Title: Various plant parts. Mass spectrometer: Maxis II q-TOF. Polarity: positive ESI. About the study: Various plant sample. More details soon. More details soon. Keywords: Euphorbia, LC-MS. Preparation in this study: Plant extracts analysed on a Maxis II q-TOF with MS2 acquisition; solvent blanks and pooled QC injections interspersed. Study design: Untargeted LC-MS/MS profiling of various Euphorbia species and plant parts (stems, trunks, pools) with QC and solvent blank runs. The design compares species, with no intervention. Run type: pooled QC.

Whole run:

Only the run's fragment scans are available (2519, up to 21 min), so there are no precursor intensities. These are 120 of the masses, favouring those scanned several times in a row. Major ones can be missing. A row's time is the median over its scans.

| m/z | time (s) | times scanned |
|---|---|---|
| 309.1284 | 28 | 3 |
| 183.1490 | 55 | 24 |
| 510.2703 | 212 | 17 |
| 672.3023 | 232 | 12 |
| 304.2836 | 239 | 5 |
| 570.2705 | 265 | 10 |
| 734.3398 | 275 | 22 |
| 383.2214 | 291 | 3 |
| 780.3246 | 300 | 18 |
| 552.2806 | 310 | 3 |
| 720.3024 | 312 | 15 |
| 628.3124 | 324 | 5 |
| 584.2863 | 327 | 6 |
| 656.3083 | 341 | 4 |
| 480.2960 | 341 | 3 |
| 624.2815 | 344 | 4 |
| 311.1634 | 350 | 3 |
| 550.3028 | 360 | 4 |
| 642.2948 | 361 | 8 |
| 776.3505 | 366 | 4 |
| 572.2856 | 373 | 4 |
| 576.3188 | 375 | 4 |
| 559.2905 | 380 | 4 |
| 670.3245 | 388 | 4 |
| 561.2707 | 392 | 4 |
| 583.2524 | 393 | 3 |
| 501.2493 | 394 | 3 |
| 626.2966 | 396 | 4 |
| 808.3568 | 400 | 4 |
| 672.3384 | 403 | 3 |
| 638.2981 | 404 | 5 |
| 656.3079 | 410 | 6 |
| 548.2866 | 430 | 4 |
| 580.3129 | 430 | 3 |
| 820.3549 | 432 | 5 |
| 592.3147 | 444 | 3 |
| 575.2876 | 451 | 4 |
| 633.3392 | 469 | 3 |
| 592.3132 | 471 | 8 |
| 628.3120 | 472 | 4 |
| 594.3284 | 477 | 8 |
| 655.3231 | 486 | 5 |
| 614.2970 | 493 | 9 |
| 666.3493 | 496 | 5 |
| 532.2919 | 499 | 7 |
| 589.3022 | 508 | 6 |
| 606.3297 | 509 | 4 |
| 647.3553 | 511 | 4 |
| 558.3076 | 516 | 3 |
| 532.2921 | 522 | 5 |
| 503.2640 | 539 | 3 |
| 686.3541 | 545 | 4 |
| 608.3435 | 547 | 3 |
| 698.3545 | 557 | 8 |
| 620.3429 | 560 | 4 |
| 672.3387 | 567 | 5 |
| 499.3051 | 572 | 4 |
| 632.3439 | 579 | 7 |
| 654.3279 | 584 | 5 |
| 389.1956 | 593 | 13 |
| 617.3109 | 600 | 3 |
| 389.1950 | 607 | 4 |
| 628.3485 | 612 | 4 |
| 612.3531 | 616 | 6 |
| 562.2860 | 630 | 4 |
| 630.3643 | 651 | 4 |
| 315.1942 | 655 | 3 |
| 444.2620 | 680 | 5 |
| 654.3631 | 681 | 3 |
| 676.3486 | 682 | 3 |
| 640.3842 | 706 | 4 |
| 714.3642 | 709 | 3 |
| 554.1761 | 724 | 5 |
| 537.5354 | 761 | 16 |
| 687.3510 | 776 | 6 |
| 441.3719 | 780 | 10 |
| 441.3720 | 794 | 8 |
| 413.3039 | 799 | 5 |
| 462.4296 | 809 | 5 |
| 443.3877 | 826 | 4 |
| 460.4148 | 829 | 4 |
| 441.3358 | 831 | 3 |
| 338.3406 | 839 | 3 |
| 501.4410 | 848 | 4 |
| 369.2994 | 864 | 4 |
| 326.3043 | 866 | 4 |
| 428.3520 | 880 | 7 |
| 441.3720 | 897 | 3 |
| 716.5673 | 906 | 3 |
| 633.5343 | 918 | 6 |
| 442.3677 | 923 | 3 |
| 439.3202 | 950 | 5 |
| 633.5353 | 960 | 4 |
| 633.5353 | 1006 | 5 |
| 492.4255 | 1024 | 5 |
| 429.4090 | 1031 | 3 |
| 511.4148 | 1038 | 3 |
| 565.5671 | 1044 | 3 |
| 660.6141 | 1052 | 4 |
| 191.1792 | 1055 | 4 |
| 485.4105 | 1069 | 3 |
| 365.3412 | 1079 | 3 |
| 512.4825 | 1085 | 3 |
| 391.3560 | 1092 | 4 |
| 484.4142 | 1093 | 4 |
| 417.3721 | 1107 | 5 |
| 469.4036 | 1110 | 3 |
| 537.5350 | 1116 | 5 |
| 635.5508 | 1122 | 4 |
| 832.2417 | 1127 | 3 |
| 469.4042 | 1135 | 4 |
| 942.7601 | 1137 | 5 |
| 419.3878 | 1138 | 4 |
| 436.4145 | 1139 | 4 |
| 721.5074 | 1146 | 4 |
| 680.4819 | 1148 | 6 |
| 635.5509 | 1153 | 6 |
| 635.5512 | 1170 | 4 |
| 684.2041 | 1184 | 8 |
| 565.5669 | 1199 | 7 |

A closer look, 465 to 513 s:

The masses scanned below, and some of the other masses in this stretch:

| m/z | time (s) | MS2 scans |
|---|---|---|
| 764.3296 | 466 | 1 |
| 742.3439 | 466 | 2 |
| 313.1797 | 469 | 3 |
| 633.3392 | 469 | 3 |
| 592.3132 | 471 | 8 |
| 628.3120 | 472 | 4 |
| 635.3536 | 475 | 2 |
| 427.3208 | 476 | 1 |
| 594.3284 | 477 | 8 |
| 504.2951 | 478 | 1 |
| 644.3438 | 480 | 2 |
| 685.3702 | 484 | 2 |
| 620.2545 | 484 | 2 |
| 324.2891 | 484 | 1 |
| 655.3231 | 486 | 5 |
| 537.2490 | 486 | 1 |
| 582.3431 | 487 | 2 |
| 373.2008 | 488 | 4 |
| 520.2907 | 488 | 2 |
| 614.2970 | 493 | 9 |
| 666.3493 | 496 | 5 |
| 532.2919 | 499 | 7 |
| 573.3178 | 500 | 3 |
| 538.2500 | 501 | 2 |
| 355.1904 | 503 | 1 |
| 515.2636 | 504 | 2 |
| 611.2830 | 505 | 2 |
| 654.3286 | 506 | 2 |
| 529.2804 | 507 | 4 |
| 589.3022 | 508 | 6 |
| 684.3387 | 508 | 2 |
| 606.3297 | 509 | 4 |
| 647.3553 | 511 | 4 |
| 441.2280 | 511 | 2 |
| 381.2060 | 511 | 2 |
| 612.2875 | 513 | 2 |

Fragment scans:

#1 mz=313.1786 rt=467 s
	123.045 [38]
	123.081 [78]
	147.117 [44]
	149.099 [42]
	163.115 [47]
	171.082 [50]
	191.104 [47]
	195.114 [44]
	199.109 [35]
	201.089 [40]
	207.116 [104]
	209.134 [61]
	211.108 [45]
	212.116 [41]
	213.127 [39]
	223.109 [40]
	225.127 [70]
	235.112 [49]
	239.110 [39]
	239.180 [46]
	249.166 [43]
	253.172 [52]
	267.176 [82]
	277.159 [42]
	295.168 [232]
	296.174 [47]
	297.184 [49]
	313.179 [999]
Composition C20H25O3+; not identified further. A better scan would help confirm this. Confidence 0.97.
Annotated peaks:
- 313.179 C20H25O3+ (precursor)
- 295.168 C20H23O2+ loss of H2O
- 277.159 C20H21O+ loss of 2 H2O
- 267.176 C19H23O+ loss of CH2O2
- 249.166 C19H21+ loss of CH2O2 + H2O
- 239.180 C18H23+ loss of C2H2O3
- 235.112 C17H15O+
- 225.127 C16H17O+ loss of C4H8O2
- 223.109 C16H15O+ loss of C4H10O2
- 213.127 C15H17O+
- 209.134 C16H17+
- 207.116 C16H15+
- 201.089 C13H13O2+
- 199.109 C14H15O+
- 171.082 C12H11O+
- 147.117 C11H15+
- 123.081 C8H11O+
- 123.045 C7H7O2+

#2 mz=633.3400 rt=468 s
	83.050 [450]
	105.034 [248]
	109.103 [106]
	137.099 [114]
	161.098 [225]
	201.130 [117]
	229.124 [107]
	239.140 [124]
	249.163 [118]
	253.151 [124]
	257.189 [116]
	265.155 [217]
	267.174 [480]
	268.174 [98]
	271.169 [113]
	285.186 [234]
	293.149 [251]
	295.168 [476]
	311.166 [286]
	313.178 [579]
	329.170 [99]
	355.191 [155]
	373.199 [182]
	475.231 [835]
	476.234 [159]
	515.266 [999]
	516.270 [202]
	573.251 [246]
Composition C33H49N2O10+; not identified further. Another ion of the same compound would help confirm this. Confidence 0.95.
Annotated peaks:
- 515.266 C29H39O8+
- 355.191 C22H27O4+
- 293.149 C15H21N2O4+
- 285.186 C19H25O2+
- 271.169 C18H23O2+
- 267.174 C19H23O+
- 257.189 C18H25O+
- 249.163 C19H21+
- 229.124 C15H17O2+
- 161.098 C11H13O+
- 109.103 C8H13+
- 105.034 C7H5O+
- 83.050 C5H7O+

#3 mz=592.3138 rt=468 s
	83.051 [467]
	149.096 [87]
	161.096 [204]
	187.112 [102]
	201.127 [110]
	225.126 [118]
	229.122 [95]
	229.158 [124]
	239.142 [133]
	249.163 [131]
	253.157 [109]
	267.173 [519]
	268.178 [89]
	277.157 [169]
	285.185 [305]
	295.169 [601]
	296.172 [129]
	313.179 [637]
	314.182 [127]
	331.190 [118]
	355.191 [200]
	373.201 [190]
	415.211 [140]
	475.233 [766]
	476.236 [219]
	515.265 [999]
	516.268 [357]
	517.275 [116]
Ion C31H46NO10+, likely [M+NH4]+ of C31H42O10; structure open. Confidence 0.99.
Annotated peaks:
- 517.275 C29H41O8+ loss of C2H5NO2
- 515.265 C29H39O8+ loss of C2H7NO2
- 475.233 C26H35O8+
- 415.211 C24H31O6+
- 373.201 C22H29O5+
- 355.191 C22H27O4+
- 331.190 C20H27O4+
- 313.179 C20H25O3+
- 295.169 C20H23O2+
- 285.185 C19H25O2+
- 277.157 C20H21O+
- 267.173 C19H23O+
- 253.157 C18H21O+
- 249.163 C19H21+
- 239.142 C17H19O+
- 229.158 C16H21O+
- 229.122 C15H17O2+
- 225.126 C16H17O+
- 201.127 C14H17O+
- 187.112 C13H15O+
- 161.096 C11H13O+
- 149.096 C10H13O+

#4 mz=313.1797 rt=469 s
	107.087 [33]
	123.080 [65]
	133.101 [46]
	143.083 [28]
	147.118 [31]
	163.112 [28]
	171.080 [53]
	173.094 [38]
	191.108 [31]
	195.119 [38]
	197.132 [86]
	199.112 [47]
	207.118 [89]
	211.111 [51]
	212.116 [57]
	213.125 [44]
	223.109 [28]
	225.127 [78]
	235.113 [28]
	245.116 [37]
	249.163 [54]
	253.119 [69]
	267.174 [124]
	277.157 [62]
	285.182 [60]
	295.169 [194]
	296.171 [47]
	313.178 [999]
Composition C20H25O3+; not identified further. Confidence 0.99.
Annotated peaks:
- 313.178 C20H25O3+ (precursor)
- 295.169 C20H23O2+ loss of H2O
- 285.182 C19H25O2+ loss of CO
- 277.157 C20H21O+ loss of 2 H2O
- 267.174 C19H23O+ loss of CH2O2
- 253.119 C17H17O2+ loss of C3H8O
- 249.163 C19H21+ loss of CH2O2 + H2O
- 245.116 C15H17O3+ loss of C5H8
- 235.113 C17H15O+
- 225.127 C16H17O+ loss of C4H8O2
- 223.109 C16H15O+ loss of C4H10O2
- 213.125 C15H17O+
- 211.111 C15H15O+
- 207.118 C16H15+
- 199.112 C14H15O+
- 197.132 C15H17+
- 191.108 C12H15O2+
- 173.094 C12H13O+
- 171.080 C12H11O+
- 163.112 C11H15O+
- 147.118 C11H15+
- 133.101 C10H13+
- 123.080 C8H11O+

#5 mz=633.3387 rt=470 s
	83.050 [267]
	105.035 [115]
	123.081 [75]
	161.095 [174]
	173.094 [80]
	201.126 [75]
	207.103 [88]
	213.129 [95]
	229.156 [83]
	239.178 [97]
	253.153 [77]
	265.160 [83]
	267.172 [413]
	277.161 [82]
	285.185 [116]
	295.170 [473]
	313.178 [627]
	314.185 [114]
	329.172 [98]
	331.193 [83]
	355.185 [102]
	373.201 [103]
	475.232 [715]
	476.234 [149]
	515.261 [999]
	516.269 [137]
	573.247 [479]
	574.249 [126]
Composition C33H49N2O10+; not identified further. Another ion of the same compound would help confirm this. Confidence 0.96.
Annotated peaks:
- 516.269 C32H38NO5+
- 373.201 C22H29O5+
- 355.185 C17H27N2O6+
- 295.170 C20H23O2+
- 285.185 C19H25O2+
- 265.160 C19H21O+
- 253.153 C13H21N2O3+
- 239.178 C18H23+
- 213.129 C15H17O+
- 207.103 C12H15O3+
- 201.126 C14H17O+
- 173.094 C7H13N2O3+
- 161.095 C11H13O+
- 123.081 C8H11O+
- 105.035 C7H5O+
- 83.050 C5H7O+

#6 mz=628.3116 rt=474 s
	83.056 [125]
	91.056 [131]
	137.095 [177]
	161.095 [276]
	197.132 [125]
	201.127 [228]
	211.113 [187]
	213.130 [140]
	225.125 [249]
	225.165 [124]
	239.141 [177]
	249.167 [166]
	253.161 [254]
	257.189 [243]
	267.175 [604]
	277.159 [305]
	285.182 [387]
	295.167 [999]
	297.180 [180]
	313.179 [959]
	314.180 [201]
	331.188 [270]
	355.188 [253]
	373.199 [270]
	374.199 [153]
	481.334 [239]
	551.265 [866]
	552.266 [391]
Composition C34H46NO10+; not identified further. Confidence 1.00. Class: Prenol lipids.
Annotated peaks:
- 551.265 C32H39O8+ loss of C2H7NO2
- 481.334 C31H45O4+
- 373.199 C22H29O5+
- 355.188 C22H27O4+
- 331.188 C20H27O4+
- 314.180 C12H28NO8+
- 313.179 C20H25O3+
- 295.167 C20H23O2+
- 285.182 C19H25O2+
- 277.159 C20H21O+
- 267.175 C19H23O+
- 257.189 C18H25O+
- 253.161 C18H21O+
- 249.167 C12H25O5+
- 239.141 C17H19O+
- 225.165 C17H21+
- 225.125 C16H17O+
- 211.113 C15H15O+
- 201.127 C14H17O+
- 197.132 C15H17+
- 161.095 C11H13O+
- 137.095 C9H13O+
- 91.056 C7H7+

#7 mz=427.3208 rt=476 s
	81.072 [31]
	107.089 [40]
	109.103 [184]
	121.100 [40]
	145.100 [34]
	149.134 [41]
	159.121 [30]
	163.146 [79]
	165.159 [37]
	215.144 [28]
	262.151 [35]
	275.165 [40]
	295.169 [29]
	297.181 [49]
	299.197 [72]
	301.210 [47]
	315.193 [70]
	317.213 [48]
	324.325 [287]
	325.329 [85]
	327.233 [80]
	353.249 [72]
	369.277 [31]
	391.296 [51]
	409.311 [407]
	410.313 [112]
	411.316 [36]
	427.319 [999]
Ion formula probably C28H43O3+. Confidence 0.81.
Annotated peaks:
- 427.319 C28H43O3+ (precursor)
- 409.311 C28H41O2+ loss of H2O
- 391.296 C28H39O+ loss of 2 H2O
- 369.277 C25H37O2+ loss of C3H6O
- 353.249 C24H33O2+ loss of C4H10O
- 327.233 C22H31O2+
- 317.213 C20H29O3+
- 315.193 C20H27O3+
- 299.197 C20H27O2+
- 297.181 C20H25O2+
- 275.165 C17H23O3+
- 215.144 C15H19O+
- 163.146 C12H19+
- 145.100 C11H13+
- 121.100 C9H13+
- 109.103 C8H13+

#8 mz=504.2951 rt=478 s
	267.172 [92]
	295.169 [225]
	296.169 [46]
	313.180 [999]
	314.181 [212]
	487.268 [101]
Neutral losses: NH3 to 487.268. Tentative formulas, best first: C23H42N3O9+, score 0.11. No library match.

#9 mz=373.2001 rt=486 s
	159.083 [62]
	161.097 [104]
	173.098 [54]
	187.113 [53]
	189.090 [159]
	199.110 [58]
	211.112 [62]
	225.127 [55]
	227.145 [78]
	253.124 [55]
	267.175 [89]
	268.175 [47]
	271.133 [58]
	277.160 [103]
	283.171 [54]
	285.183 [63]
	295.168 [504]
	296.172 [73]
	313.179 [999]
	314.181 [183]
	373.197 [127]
Composition C22H29O5+; not identified further. Confidence 1.00.
Annotated peaks:
- 373.197 C22H29O5+ (precursor)
- 313.179 C20H25O3+ loss of C2H4O2
- 295.168 C20H23O2+ loss of C2H6O3
- 285.183 C19H25O2+ loss of C3H4O3
- 283.171 C19H23O2+ loss of C3H6O3
- 277.160 C20H21O+
- 271.133 C17H19O3+
- 267.175 C19H23O+
- 253.124 C17H17O2+
- 227.145 C16H19O+
- 225.127 C16H17O+
- 211.112 C15H15O+
- 199.110 C14H15O+
- 189.090 C12H13O2+
- 187.113 C13H15O+
- 173.098 C12H13O+
- 161.097 C11H13O+

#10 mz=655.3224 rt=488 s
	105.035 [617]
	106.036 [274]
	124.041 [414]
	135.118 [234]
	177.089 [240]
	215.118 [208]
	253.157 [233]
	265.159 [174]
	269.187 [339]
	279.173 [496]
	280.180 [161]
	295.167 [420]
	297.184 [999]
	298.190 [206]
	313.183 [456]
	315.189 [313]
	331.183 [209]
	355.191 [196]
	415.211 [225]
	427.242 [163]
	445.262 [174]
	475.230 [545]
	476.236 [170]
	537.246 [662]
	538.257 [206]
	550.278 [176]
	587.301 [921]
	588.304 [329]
Composition C35H47N2O10+; not identified further. Another ion of the same compound would help confirm this. Confidence 0.93.
Annotated peaks:
- 587.301 C31H43N2O9+ loss of C4H4O
- 550.278 C32H40NO7+
- 315.189 C15H27N2O5+
- 297.184 C20H25O2+
- 279.173 C20H23O+
- 265.159 C19H21O+
- 253.157 C18H21O+
- 215.118 C13H15N2O+
- 177.089 C11H13O2+
- 135.118 C10H15+
- 124.041 C6H6NO2+
- 105.035 C7H5O+

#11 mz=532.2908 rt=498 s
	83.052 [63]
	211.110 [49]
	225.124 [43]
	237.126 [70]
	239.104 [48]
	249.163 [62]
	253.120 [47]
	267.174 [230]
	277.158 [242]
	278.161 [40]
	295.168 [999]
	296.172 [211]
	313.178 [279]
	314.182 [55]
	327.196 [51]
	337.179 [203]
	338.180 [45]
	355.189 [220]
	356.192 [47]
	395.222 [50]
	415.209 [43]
Ion C29H42NO8+, likely [M+NH4]+ of C29H38O8; structure open. Confidence 0.93. Class: Prenol lipids.
Annotated peaks:
- 415.209 C24H31O6+
- 395.222 C25H31O4+
- 355.189 C22H27O4+
- 337.179 C22H25O3+
- 327.196 C21H27O3+
- 313.178 C20H25O3+
- 295.168 C20H23O2+
- 277.158 C20H21O+
- 267.174 C19H23O+
- 253.120 C17H17O2+
- 249.163 C19H21+
- 239.104 C16H15O2+
- 237.126 C17H17O+
- 225.124 C16H17O+
- 211.110 C15H15O+

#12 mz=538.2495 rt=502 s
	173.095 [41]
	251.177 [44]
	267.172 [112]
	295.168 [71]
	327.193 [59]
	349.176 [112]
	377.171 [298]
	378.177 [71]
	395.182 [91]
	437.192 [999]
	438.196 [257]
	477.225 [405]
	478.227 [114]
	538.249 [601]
Tentative formulas, best first: C23H40NO13+, score 0.33. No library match.

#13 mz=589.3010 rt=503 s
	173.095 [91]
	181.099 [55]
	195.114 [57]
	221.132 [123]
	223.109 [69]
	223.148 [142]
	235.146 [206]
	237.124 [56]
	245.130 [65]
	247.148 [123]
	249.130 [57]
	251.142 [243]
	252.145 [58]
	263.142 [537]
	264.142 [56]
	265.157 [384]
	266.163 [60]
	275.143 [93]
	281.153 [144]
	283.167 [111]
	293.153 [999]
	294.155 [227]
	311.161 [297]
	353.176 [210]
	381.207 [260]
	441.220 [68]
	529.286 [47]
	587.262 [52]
Composition C32H45O10+; not identified further. Another ion of the same compound would help confirm this. Confidence 0.92.
Annotated peaks:
- 311.161 C20H23O3+
- 293.153 C20H21O2+
- 283.167 C19H23O2+
- 281.153 C19H21O2+
- 275.143 C20H19O+
- 265.157 C19H21O+
- 263.142 C19H19O+
- 251.142 C18H19O+
- 249.130 C11H21O6+
- 247.148 C19H19+
- 245.130 C19H17+
- 235.146 C18H19+
- 223.148 C17H19+
- 223.109 C16H15O+
- 221.132 C17H17+
- 195.114 C15H15+
- 173.095 C12H13O+

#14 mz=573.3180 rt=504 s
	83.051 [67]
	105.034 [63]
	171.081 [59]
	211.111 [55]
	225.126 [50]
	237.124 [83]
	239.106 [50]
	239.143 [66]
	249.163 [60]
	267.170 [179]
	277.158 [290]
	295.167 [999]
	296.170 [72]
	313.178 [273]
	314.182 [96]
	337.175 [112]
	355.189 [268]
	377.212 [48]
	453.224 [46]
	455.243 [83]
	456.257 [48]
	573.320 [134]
Tentative formulas, best first: C29H50O9P+, score 0.18. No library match.

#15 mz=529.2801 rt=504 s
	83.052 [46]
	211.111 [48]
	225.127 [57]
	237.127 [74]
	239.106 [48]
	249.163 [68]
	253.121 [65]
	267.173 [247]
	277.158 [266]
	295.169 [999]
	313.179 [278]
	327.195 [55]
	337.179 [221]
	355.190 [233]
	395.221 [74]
Ion formula probably C30H41O8+. Another ion of the same compound would help confirm this. Confidence 0.84.
Annotated peaks:
- 395.221 C25H31O4+
- 355.190 C22H27O4+
- 337.179 C22H25O3+
- 327.195 C21H27O3+
- 313.179 C20H25O3+
- 295.169 C20H23O2+
- 277.158 C20H21O+
- 267.173 C19H23O+
- 253.121 C17H17O2+
- 249.163 C19H21+
- 239.106 C16H15O2+
- 237.127 C17H17O+
- 225.127 C16H17O+
- 211.111 C15H15O+

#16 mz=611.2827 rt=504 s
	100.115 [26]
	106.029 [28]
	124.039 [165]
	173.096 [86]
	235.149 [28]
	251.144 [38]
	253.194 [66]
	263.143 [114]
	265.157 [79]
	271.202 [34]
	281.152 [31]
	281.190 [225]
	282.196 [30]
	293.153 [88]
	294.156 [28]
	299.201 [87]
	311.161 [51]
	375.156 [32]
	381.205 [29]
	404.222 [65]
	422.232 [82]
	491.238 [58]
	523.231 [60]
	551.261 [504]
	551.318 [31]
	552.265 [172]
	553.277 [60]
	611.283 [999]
Ion C32H44NaO10+, likely [M+Na]+ of C32H44O10; structure open. Confidence 0.96.
Annotated peaks:
- 611.283 C32H44NaO10+ (precursor)
- 551.261 C30H40NaO8+ loss of C2H4O2
- 375.156 C22H24NaO4+
- 251.144 C18H19O+
- 235.149 C18H19+
- 173.096 C12H13O+

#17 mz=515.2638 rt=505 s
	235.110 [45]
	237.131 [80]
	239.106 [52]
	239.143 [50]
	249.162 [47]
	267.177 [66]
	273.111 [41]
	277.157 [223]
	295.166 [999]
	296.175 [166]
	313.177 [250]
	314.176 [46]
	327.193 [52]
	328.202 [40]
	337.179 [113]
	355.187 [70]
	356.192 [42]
Ion C29H39O8+, likely [M+H]+ of C29H38O8; structure open. Confidence 0.78.
Annotated peaks:
- 355.187 C22H27O4+
- 337.179 C22H25O3+
- 327.193 C21H27O3+
- 313.177 C20H25O3+
- 295.166 C20H23O2+
- 277.157 C20H21O+
- 273.111 C16H17O4+
- 249.162 C19H21+
- 239.143 C17H19O+
- 239.106 C16H15O2+
- 237.131 C10H21O6+
- 235.110 C17H15O+

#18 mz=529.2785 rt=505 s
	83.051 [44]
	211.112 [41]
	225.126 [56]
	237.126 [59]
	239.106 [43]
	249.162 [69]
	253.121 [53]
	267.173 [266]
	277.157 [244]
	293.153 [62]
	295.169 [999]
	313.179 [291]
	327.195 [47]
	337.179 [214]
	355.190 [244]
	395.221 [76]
Composition C30H41O8+; not identified further. Confidence 1.00. Class: Prenol lipids.
Annotated peaks:
- 395.221 C25H31O4+
- 355.190 C22H27O4+
- 337.179 C22H25O3+
- 327.195 C21H27O3+
- 313.179 C20H25O3+
- 295.169 C20H23O2+
- 293.153 C20H21O2+
- 277.157 C20H21O+
- 267.173 C19H23O+
- 253.121 C17H17O2+
- 249.162 C19H21+
- 239.106 C16H15O2+
- 237.126 C17H17O+
- 225.126 C16H17O+
- 211.112 C15H15O+

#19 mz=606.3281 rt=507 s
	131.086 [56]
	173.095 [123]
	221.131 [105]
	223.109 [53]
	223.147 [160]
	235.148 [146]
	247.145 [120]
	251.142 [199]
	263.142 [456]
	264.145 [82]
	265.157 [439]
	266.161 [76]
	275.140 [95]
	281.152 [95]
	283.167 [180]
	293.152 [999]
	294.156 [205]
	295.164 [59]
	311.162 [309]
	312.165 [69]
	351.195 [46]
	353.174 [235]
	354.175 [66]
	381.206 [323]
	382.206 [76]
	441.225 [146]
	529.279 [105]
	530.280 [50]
Comes out with scan 16, and the two masses fit one molecule, C32H44O10, as [M+Na]+ there and [M+NH4]+ here. The ion is then C32H48NO10+.
Annotated peaks:
- 529.279 C30H41O8+ loss of C2H7NO2
- 441.225 C26H33O6+
- 381.206 C24H29O4+
- 353.174 C22H25O4+
- 351.195 C23H27O3+
- 311.162 C20H23O3+
- 293.152 C20H21O2+
- 283.167 C19H23O2+
- 281.152 C19H21O2+
- 275.140 C20H19O+
- 265.157 C19H21O+
- 263.142 C19H19O+
- 251.142 C18H19O+
- 247.145 C19H19+
- 235.148 C18H19+
- 223.147 C17H19+
- 223.109 C16H15O+
- 221.131 C17H17+
- 173.095 C12H13O+
- 131.086 C10H11+

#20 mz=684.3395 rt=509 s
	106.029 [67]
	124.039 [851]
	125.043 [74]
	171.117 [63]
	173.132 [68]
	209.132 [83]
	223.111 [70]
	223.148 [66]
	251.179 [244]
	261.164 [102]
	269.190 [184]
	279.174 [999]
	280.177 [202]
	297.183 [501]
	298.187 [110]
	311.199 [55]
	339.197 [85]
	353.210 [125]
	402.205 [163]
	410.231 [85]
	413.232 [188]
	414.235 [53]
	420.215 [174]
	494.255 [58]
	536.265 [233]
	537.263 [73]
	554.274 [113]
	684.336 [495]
Ion C37H50NO11+, likely [M+H]+ of C37H49NO11; structure open. Confidence 0.85.
Annotated peaks:
- 684.336 C37H50NO11+ (precursor)
- 554.274 C31H40NO8+
- 536.265 C31H38NO7+
- 420.215 C26H30NO4+
- 410.231 C25H32NO4+
- 402.205 C26H28NO3+
- 353.210 C23H29O3+
- 311.199 C21H27O2+
- 297.183 C20H25O2+
- 279.174 C20H23O+
- 269.190 C19H25O+
- 261.164 C20H21+
- 251.179 C19H23+
- 223.148 C17H19+
- 223.111 C16H15O+
- 209.132 C16H17+
- 173.132 C13H17+
- 171.117 C13H15+
- 124.039 C6H6NO2+
- 106.029 C6H4NO+

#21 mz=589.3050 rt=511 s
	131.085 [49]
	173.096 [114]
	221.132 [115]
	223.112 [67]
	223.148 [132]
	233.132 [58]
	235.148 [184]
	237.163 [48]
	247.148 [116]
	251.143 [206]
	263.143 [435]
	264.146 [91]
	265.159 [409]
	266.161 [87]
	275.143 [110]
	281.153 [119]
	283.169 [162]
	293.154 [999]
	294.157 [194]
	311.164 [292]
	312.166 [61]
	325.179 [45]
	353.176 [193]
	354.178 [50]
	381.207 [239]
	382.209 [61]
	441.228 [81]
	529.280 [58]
Comes out with scan 16, and together they fit one molecule, C32H44O10, as [M+Na]+ there and [M+H]+ here. The ion is then C32H45O10+.
Annotated peaks:
- 529.280 C30H41O8+ loss of C2H4O2
- 441.228 C26H33O6+
- 325.179 C21H25O3+
- 311.164 C20H23O3+
- 293.154 C20H21O2+
- 283.169 C19H23O2+
- 281.153 C19H21O2+
- 275.143 C20H19O+
- 265.159 C19H21O+
- 263.143 C19H19O+
- 251.143 C18H19O+
- 247.148 C19H19+
- 237.163 C18H21+
- 235.148 C18H19+
- 233.132 C18H17+
- 223.148 C17H19+
- 223.112 C16H15O+
- 221.132 C17H17+
- 173.096 C12H13O+
- 131.085 C10H11+

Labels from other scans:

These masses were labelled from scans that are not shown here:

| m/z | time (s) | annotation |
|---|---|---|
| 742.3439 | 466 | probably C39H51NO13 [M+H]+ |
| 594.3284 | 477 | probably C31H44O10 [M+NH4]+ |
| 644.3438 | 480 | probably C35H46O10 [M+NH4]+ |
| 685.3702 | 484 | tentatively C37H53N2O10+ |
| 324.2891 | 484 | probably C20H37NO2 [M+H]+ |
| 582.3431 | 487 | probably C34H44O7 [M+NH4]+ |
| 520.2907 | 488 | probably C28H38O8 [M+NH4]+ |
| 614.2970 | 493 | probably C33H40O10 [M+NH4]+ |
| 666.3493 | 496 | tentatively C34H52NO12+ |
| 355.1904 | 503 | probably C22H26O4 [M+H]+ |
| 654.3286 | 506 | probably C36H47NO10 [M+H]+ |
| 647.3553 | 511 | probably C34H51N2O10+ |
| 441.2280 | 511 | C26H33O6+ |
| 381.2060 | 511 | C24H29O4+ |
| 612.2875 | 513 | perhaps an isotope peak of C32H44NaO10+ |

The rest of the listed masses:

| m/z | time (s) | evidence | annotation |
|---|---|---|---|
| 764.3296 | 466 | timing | probably [M+Na]+ of the molecule that gives 742.3439 (C39H51NO13) |
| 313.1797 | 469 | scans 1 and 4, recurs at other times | probably C20H25O3+ (perhaps background, or a peak's tail) |
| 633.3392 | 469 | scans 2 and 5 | probably C33H49N2O10+ |
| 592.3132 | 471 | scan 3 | probably C31H42O10 [M+NH4]+ |
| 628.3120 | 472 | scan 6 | C34H46NO10+ |
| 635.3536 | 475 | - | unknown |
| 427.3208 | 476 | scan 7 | tentatively C28H43O3+ |
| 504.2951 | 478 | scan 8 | unknown |
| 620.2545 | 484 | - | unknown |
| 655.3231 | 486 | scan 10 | probably C35H47N2O10+ |
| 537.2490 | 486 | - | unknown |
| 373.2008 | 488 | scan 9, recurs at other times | C22H29O5+ (perhaps background, or a peak's tail) |
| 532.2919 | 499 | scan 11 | probably C29H38O8 [M+NH4]+ |
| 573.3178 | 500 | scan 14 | unknown |
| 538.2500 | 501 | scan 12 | unknown |
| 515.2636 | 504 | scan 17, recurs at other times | probably C29H38O8 [M+H]+ (perhaps background, or a peak's tail) |
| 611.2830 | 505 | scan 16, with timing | probably [M+Na]+ of the molecule that gives 606.3297 (C32H44O10) |
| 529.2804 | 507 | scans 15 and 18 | tentatively C30H41O8+ |
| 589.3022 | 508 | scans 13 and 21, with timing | probably [M+H]+ of the molecule that gives 606.3297 (C32H44O10) |
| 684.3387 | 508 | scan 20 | probably C37H49NO11 [M+H]+ |
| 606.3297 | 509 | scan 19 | probably C32H44O10 [M+NH4]+ |

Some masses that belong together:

- At 466 s, 2 masses probably come from one molecule, C39H51NO13: 742.3439 [M+H]+ and 764.3296 [M+Na]+.
- At 509 s, 3 masses probably come from one molecule, C32H44O10: 606.3297 [M+NH4]+, 589.3022 [M+H]+ and 611.2830 [M+Na]+.